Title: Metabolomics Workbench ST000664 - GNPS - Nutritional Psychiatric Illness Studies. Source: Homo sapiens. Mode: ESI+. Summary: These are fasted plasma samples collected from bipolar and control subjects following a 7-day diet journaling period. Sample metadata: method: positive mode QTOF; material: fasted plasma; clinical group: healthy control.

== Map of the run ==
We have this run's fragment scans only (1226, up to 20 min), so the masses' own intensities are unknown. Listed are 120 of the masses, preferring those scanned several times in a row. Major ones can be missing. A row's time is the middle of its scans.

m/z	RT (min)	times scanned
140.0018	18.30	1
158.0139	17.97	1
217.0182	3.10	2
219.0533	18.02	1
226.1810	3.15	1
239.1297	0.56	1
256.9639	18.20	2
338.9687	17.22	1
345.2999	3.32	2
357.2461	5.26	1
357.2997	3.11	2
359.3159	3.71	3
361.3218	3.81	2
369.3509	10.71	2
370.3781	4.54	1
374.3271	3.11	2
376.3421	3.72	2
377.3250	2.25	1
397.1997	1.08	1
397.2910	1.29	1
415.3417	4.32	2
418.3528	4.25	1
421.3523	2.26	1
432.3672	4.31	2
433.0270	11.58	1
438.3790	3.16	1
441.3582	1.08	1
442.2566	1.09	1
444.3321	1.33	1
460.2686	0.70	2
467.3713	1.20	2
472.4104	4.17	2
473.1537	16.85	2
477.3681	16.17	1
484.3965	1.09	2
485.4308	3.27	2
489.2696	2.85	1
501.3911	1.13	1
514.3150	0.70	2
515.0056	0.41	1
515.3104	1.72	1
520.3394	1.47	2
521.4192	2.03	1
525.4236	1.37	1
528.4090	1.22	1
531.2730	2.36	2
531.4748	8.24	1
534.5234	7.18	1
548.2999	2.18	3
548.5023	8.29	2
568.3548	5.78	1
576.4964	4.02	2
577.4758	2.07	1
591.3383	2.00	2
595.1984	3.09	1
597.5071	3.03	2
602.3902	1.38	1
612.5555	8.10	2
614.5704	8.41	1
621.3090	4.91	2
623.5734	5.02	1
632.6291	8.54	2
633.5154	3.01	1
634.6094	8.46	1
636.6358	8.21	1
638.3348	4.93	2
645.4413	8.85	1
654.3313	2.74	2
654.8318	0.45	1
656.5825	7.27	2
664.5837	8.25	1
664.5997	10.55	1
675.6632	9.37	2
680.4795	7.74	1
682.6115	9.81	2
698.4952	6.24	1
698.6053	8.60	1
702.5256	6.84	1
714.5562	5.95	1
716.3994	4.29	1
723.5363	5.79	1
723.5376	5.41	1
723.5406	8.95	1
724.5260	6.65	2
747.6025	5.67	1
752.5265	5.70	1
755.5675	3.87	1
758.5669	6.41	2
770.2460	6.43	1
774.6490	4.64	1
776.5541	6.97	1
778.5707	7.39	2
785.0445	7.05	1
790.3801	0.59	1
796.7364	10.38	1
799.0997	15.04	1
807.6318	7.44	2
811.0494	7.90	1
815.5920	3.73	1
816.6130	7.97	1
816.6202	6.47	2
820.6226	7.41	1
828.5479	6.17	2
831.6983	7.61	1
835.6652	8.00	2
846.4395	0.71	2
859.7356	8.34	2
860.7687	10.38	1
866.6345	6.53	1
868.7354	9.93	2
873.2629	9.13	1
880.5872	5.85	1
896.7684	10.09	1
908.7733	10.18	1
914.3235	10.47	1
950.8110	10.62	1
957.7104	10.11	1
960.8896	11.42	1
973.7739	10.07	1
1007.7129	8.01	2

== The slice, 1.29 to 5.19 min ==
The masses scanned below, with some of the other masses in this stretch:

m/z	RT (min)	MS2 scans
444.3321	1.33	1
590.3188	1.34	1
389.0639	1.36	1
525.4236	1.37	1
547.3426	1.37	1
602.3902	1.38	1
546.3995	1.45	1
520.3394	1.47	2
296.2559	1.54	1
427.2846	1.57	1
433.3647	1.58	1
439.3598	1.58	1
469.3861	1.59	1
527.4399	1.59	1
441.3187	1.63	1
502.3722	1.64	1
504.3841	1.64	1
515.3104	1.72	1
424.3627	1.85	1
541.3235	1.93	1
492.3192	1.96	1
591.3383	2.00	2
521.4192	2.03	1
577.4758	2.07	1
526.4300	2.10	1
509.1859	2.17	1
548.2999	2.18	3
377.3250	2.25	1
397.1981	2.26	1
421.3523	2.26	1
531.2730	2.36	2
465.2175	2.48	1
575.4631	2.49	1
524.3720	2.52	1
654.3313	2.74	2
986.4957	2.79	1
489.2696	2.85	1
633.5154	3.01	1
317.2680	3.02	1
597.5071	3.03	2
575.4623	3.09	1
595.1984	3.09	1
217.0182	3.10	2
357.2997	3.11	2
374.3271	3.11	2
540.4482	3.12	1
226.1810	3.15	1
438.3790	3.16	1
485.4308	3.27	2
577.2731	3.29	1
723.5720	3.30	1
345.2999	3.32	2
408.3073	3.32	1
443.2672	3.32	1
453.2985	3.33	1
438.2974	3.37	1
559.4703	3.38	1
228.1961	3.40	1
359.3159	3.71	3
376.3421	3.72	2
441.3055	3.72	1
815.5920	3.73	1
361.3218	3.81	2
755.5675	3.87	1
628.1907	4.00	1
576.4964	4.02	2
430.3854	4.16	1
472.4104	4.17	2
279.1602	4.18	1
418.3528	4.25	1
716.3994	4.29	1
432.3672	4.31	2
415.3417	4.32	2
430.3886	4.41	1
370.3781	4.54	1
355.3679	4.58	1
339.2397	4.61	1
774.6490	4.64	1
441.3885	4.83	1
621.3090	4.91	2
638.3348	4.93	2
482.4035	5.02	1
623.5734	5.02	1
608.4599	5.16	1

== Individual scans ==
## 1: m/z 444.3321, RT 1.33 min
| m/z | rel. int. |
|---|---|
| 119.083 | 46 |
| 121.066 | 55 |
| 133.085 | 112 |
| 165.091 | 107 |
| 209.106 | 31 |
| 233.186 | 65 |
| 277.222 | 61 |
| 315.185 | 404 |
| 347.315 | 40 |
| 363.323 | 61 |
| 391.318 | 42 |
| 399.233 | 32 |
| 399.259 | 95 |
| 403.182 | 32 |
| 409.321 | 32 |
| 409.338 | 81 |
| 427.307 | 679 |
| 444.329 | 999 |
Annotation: Neutral losses: NH3 to 427.307. By mass alone: 121.066 C8H9O+. No formula scored well. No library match.

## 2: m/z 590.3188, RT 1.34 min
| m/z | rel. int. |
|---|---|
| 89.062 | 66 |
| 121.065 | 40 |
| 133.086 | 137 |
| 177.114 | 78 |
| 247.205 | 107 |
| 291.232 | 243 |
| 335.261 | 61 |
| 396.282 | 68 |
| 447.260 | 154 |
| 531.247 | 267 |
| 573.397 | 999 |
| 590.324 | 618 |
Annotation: Tentative composition C30H50NNaO7P+. A better scan would help confirm this.

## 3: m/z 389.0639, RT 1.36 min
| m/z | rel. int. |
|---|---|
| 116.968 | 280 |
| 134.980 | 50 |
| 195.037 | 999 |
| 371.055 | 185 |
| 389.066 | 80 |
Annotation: The ion at 195.037 would be the monomer if this is a proton-bound dimer. Neutral losses: H2O to 371.055. No formula scored well. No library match.

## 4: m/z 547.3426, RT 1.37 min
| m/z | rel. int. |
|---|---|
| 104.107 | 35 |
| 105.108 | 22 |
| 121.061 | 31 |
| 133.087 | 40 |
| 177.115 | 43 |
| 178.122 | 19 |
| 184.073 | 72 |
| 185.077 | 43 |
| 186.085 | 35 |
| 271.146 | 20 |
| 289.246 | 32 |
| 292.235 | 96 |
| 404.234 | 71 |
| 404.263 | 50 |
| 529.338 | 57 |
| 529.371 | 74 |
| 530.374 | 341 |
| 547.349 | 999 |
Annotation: By mass alone: 133.087 C6H13O3+, 104.107 C5H14NO+. No formula scored well. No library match.

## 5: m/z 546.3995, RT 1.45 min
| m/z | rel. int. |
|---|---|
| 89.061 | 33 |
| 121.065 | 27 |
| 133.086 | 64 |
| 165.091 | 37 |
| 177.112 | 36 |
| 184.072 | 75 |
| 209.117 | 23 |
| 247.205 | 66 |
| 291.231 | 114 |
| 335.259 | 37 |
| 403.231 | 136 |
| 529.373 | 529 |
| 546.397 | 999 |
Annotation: By mass alone: 89.061 C4H9O2+. No formula scored well. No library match.

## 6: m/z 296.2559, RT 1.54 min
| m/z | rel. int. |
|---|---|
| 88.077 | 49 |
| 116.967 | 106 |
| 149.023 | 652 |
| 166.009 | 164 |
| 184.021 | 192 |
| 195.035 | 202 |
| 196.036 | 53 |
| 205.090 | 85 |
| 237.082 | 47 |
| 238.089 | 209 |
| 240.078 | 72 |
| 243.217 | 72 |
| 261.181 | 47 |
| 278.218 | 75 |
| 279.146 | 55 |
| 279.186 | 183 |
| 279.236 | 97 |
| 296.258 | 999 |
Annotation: Tentative composition C18H34NO2+. A better scan would help confirm this. Much of the strong signal is not assigned to this ion.

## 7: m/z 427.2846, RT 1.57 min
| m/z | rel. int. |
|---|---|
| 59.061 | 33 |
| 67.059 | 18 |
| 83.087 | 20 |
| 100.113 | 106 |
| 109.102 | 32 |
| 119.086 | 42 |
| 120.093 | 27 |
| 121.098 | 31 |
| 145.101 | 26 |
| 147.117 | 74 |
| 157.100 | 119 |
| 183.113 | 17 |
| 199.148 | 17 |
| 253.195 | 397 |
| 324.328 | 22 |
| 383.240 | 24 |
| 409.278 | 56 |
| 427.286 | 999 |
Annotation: Likely formula C27H38O4 ([M+H]+, ion C27H39O4+). Class: Steroids and steroid derivatives.
Peak formulas, by exact mass:
  427.286: C27H39O4+ (precursor)
  253.195: C19H25+
  199.148: C15H19+
  157.100: C12H13+
  147.117: C11H15+
  145.101: C11H13+
  119.086: C9H11+
  109.102: C8H13+
  83.087: C6H11+

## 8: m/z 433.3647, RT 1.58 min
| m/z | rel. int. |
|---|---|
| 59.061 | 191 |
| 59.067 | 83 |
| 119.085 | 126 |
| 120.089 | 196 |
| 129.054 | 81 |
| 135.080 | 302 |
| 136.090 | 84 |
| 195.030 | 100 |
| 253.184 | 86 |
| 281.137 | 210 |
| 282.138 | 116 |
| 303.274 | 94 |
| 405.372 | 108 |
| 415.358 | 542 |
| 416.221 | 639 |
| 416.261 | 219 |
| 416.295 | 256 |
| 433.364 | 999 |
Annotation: Neutral losses: CO to 405.372. By mass alone: 59.061 C2H7N2+. No formula scored well. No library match.

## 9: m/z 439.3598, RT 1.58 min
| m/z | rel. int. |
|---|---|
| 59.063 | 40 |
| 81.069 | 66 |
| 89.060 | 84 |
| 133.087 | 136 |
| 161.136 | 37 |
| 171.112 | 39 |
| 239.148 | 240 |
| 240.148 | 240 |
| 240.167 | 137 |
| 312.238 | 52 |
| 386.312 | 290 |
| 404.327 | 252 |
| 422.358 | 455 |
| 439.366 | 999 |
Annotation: By mass alone: 133.087 C6H13O3+, 89.060 C4H9O2+. No formula scored well. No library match.

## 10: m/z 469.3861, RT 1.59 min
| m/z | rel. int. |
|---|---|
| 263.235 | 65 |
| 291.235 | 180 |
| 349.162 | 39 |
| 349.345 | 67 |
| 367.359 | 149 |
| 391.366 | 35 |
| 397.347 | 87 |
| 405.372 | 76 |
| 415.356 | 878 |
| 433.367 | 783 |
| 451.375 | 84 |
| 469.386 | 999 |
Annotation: Neutral losses: 2 H2O to 433.367, 3 H2O to 415.356. No formula scored well. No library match.

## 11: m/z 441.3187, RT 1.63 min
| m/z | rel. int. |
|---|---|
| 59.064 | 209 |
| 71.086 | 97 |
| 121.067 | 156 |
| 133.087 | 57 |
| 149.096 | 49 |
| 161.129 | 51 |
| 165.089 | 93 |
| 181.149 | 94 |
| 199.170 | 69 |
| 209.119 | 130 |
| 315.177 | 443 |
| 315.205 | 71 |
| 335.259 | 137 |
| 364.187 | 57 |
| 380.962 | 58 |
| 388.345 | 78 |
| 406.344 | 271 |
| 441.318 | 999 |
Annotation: By mass alone: 133.087 C6H13O3+, 71.086 C5H11+. No formula scored well. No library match.

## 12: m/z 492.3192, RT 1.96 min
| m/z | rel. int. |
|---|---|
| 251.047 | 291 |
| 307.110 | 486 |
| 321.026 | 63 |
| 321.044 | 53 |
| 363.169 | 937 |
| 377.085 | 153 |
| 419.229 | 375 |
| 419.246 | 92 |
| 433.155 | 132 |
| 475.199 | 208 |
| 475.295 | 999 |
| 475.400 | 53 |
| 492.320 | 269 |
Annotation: Neutral losses: NH3 to 475.295. Formula candidates: C30H42N3O3+ 0.47. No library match.

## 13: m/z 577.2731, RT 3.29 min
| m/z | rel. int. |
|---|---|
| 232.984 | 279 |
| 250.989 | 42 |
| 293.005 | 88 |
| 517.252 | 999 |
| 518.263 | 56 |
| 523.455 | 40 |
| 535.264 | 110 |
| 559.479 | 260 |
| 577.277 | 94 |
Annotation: Neutral losses: C2H2O to 535.264, C2H4O2 to 517.252. No formula scored well. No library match.

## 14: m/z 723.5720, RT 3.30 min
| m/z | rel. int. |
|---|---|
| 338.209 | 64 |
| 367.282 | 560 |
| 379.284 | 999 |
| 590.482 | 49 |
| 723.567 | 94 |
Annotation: Formula candidates: C38H79N2O10+ 0.11. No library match.

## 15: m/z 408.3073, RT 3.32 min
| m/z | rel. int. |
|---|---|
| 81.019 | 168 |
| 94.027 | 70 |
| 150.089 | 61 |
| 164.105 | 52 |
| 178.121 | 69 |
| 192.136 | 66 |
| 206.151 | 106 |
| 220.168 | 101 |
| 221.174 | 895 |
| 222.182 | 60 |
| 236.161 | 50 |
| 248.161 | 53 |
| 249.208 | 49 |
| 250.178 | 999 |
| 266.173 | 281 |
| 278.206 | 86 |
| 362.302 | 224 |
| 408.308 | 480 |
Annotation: Tentative composition C22H43NNaO4+. This ion alone may not settle the call.
Peak formulas, by exact mass:
  408.308: C22H43NNaO4+ (precursor)
  362.302: C21H41NNaO2+
  266.173: C13H25NNaO3+
  250.178: C13H25NNaO2+
  249.208: C13H29O4+
  236.161: C12H23NNaO2+
  222.182: C12H25NNaO+
  221.174: C11H25O4+
  220.168: C12H23NNaO+
  206.151: C11H21NNaO+
  192.136: C10H19NNaO+
  178.121: C9H17NNaO+
  164.105: C8H15NNaO+
  150.089: C7H13NNaO+
  94.027: C3H5NNaO+

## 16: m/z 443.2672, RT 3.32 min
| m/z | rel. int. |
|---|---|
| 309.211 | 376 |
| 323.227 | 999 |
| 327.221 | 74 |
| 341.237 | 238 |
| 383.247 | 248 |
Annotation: Neutral losses: C2H4O2 to 383.247. Formula candidates: C21H39N4O4S+ 0.12. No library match.

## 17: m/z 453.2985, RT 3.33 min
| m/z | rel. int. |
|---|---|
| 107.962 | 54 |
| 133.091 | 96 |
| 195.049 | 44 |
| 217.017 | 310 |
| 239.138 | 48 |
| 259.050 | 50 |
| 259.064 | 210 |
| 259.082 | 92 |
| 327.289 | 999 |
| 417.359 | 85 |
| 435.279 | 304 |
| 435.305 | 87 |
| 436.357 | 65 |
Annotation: Tentative composition C22H46O7P+. A better scan would help confirm this.
Peak formulas, by exact mass:
  327.289: C20H39O3+

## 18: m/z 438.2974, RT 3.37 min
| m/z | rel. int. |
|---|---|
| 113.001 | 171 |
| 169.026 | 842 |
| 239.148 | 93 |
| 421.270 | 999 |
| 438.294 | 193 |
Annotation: Tentative composition C21H45NO6P+. This spectrum alone may not be enough to confirm it.
Peak formulas, by exact mass:
  438.294: C21H45NO6P+ (precursor)
  421.270: C21H42O6P+
  169.026: C4H10O5P+
  113.001: CH6O4P+

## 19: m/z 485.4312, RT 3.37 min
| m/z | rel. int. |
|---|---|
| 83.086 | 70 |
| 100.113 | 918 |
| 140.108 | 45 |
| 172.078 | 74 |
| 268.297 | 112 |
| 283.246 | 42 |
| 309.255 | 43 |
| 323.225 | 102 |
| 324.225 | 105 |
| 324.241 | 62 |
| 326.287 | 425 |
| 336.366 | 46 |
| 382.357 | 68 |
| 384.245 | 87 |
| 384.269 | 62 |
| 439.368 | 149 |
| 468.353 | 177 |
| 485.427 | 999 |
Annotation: By mass alone: 100.113 C6H14N+, 83.086 C6H11+. Formula candidates: C28H57N2O4+ 0.11. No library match.

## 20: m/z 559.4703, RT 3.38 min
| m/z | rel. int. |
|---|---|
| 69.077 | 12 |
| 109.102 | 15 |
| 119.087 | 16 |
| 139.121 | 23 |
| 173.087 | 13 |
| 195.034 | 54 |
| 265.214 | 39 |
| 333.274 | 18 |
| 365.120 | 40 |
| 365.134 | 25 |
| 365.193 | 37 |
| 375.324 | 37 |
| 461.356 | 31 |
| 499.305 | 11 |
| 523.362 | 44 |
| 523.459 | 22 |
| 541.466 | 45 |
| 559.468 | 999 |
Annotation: By mass alone: 119.087 C9H11+, 109.102 C8H13+. No formula scored well. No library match.

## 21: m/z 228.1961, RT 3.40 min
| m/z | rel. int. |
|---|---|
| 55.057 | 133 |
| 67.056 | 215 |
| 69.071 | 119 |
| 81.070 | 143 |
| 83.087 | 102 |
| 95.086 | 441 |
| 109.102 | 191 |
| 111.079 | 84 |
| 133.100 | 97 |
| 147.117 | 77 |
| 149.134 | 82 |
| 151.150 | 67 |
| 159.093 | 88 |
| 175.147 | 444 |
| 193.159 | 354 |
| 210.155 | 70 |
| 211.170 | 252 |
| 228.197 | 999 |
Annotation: The ion is C13H26NO2+. Class: Fatty Acyls.
Peak formulas, by exact mass:
  228.197: C13H26NO2+ (precursor)
  211.170: C13H23O2+
  193.159: C13H21O+
  149.134: C11H17+
  147.117: C11H15+
  133.100: C10H13+
  109.102: C8H13+
  95.086: C7H11+
  81.070: C6H9+

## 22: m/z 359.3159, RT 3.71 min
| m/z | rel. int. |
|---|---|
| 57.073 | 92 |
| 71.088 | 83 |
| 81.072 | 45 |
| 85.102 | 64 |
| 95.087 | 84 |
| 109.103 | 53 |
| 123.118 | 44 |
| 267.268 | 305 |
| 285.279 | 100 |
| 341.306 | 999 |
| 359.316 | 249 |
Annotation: C21H42O4, [M+H]+: MG 18:0 or an isomer (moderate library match). (monoacylglycerol).
Peak formulas, by exact mass:
  359.316: C21H43O4+ (precursor)
  341.306: C21H41O3+
  285.279: C18H37O2+
  267.268: C18H35O+
  123.118: C9H15+
  109.103: C8H13+
  85.102: C6H13+

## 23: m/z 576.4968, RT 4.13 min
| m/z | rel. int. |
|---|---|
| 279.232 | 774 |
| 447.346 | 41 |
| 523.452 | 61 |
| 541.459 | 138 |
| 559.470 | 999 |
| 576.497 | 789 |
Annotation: Likely formula C36H62O4 ([M+NH4]+, ion C36H66NO4+). Class: Fatty Acyls.
Peak formulas, by exact mass:
  576.497: C36H66NO4+ (precursor)
  559.470: C36H63O4+
  523.452: C36H59O2+
  447.346: C28H47O4+
  279.232: C18H31O2+

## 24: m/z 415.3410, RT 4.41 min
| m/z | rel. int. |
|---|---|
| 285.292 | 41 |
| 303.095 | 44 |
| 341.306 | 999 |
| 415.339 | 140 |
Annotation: The ion is C24H47O5+. This ion alone may not settle the call.
Peak formulas, by exact mass:
  415.339: C24H47O5+ (precursor)
  341.306: C21H41O3+

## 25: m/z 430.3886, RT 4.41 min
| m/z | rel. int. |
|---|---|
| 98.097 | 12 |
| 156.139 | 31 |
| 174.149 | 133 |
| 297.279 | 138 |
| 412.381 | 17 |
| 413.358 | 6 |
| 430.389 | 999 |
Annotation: Likely formula C25H51NO4 ([M+H]+, ion C25H52NO4+). Class: Fatty Acyls.
Peak formulas, by exact mass:
  430.389: C25H52NO4+ (precursor)
  412.381: C25H50NO3+
  297.279: C19H37O2+
  174.149: C9H20NO2+
  156.139: C9H18NO+
  98.097: C6H12N+
Possible structures for C25H51NO4 [M+H]+ (probability):
  CCCCCCCCCCCCCCCC(=O)OC(C)CN(CC(C)O)CC(C)O (in silico): 0.17
  other: 0.83

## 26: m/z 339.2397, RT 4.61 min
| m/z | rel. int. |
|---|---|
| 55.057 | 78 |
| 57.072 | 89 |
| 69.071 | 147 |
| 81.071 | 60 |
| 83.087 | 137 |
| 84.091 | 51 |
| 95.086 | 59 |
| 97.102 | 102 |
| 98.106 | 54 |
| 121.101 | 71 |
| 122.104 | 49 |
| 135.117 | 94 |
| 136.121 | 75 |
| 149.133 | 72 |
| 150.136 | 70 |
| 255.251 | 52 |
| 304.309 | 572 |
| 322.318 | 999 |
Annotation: By mass alone: 149.133 C11H17+, 135.117 C10H15+, 121.101 C9H13+, 97.102 C7H13+, 95.086 C7H11+, 83.087 C6H11+. No formula scored well. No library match.

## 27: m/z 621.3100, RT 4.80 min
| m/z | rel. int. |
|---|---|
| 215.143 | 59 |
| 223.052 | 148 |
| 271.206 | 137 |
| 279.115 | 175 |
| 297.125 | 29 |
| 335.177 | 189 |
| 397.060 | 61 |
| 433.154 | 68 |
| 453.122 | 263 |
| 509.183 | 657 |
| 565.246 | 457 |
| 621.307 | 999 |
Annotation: Likely formula C33H50O7P2 ([M+H]+, ion C33H51O7P2+). Class: Benzene and substituted derivatives.
Peak formulas, by exact mass:
  621.307: C33H51O7P2+ (precursor)
  565.246: C29H43O7P2+
  509.183: C25H35O7P2+
  453.122: C21H27O7P2+
  433.154: C19H31O7P2+
  397.060: C17H19O7P2+
  297.125: C15H22O4P+
  279.115: C15H20O3P+
  271.206: C19H27O+
  223.052: C11H12O3P+
  215.143: C15H19O+

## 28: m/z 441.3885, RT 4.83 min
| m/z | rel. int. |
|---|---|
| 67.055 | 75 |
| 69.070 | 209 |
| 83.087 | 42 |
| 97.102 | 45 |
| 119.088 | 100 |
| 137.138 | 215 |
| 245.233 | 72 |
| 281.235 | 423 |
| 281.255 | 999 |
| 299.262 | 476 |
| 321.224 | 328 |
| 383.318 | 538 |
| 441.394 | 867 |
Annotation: By mass alone: 69.070 C5H9+, 67.055 C5H7+. No formula scored well. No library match.

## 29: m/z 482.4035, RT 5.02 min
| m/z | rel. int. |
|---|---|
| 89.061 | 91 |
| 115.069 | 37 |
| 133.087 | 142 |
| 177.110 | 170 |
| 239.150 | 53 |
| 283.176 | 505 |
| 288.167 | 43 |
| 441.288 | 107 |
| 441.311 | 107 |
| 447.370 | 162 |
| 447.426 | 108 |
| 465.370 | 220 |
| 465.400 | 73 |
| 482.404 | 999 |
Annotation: Likely formula C25H52O7 ([M+NH4]+, ion C25H56NO7+).
Peak formulas, by exact mass:
  482.404: C25H56NO7+ (precursor)
  447.370: C25H51O6+
  283.176: C12H27O7+
  239.150: C10H23O6+
Possible structures for C25H52O7 [M+NH4]+ (probability):
  CCCCCCCCCCCCCOCCOCCOCCOCCOCCOCCO: 0.17
  CCCCCCCCCCCC(C)OCCOCCOCCOCCOCCOCCO (in silico): 0.09
  other: 0.74

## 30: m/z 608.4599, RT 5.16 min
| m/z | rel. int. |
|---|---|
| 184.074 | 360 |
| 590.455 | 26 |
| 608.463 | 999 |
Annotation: Tentatively the lipid LPC 24:0 (C32H66NO7P, [M+H]+).
Peak formulas, by exact mass:
  608.463: C32H67NO7P+ (precursor)
  590.455: C32H65NO6P+
  184.074: C5H15NO4P+

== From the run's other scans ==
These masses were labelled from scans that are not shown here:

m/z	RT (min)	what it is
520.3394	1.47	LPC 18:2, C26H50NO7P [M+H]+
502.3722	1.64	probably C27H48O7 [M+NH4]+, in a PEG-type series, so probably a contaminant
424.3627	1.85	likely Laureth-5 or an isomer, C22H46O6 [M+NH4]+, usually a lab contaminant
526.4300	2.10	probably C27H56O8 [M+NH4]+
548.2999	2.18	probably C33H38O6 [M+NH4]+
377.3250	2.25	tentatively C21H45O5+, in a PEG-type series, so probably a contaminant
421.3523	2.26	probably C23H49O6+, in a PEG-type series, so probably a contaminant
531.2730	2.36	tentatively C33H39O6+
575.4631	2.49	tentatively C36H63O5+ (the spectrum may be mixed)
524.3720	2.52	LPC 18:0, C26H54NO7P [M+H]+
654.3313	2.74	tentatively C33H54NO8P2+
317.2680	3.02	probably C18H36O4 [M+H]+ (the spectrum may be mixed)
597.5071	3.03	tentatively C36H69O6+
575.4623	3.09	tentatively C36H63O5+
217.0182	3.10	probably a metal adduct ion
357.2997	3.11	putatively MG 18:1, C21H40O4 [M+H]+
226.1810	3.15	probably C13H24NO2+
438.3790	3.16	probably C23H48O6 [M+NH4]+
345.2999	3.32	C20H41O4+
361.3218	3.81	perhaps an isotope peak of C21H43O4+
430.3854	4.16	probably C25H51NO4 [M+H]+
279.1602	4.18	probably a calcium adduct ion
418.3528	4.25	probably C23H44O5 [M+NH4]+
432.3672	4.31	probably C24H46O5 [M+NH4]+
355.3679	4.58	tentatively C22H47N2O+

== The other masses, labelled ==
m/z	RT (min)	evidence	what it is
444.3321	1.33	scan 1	not assigned
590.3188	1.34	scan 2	tentatively C30H50NNaO7P+
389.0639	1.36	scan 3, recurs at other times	not assigned (perhaps background, or a peak's tail)
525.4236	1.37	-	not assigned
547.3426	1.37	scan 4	not assigned
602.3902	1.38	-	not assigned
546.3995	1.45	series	likely a PEG-type polymer or detergent, one of a series 44.026 Da apart in neutral mass
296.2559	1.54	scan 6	tentatively C18H34NO2+ (the spectrum may be mixed)
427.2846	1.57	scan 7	probably C27H38O4 [M+H]+
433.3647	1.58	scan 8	not assigned
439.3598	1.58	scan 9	not assigned
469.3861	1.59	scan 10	not assigned
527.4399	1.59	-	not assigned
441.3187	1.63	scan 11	not assigned
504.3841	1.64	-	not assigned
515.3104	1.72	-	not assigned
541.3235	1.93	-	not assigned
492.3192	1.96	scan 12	not assigned
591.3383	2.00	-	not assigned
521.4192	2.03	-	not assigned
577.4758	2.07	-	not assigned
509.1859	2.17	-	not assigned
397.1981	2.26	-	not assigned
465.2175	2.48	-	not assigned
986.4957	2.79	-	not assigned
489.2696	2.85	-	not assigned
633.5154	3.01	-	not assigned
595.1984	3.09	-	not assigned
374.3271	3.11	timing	probably [M+NH4]+ of the molecule that gives 357.2997 (putatively MG 18:1)
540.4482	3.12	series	likely a PEG-type polymer or detergent, one of a series 44.026 Da apart in neutral mass
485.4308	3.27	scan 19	not assigned
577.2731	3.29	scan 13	not assigned
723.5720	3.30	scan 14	not assigned
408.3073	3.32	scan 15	tentatively C22H43NNaO4+
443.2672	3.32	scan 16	not assigned
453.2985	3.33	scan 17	tentatively C22H46O7P+
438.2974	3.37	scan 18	tentatively C21H45NO6P+
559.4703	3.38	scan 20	not assigned
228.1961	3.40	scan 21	C13H26NO2+
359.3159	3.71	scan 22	tentatively MG 18:0 or an isomer, C21H42O4 [M+H]+
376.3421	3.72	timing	probably [M+NH4]+ of the molecule that gives 359.3159 (tentatively MG 18:0 or an isomer)
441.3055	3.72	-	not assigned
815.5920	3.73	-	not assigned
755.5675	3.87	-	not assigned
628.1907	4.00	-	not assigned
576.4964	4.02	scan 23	probably C36H62O4 [M+NH4]+
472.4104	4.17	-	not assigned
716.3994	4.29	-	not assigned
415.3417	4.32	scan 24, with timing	probably [M+H]+ of the molecule that gives 432.3672 (C24H46O5)
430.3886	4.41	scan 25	probably C25H51NO4 [M+H]+
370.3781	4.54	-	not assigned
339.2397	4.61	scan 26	not assigned
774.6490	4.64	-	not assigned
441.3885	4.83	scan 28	not assigned
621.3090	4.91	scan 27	probably C33H50O7P2 [M+H]+
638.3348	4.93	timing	probably [M+NH4]+ of the molecule that gives 621.3090 (C33H50O7P2)
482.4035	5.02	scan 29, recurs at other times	probably C25H52O7 [M+NH4]+ (perhaps background, or a peak's tail)
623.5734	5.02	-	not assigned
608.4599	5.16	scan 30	tentatively LPC 24:0, C32H66NO7P [M+H]+

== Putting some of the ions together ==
- At 3.11 min, 2 masses probably come from one molecule, putatively MG 18:1 (C21H40O4): 357.2997 [M+H]+ and 374.3271 [M+NH4]+.
- At 3.71 min, 2 masses probably come from one molecule, tentatively MG 18:0 or an isomer (C21H42O4): 359.3159 [M+H]+ and 376.3421 [M+NH4]+.
- At 4.31 min, 2 masses probably come from one molecule, C24H46O5: 432.3672 [M+NH4]+ and 415.3417 [M+H]+.
- At 4.91 min, 2 masses probably come from one molecule, C33H50O7P2: 621.3090 [M+H]+ and 638.3348 [M+NH4]+.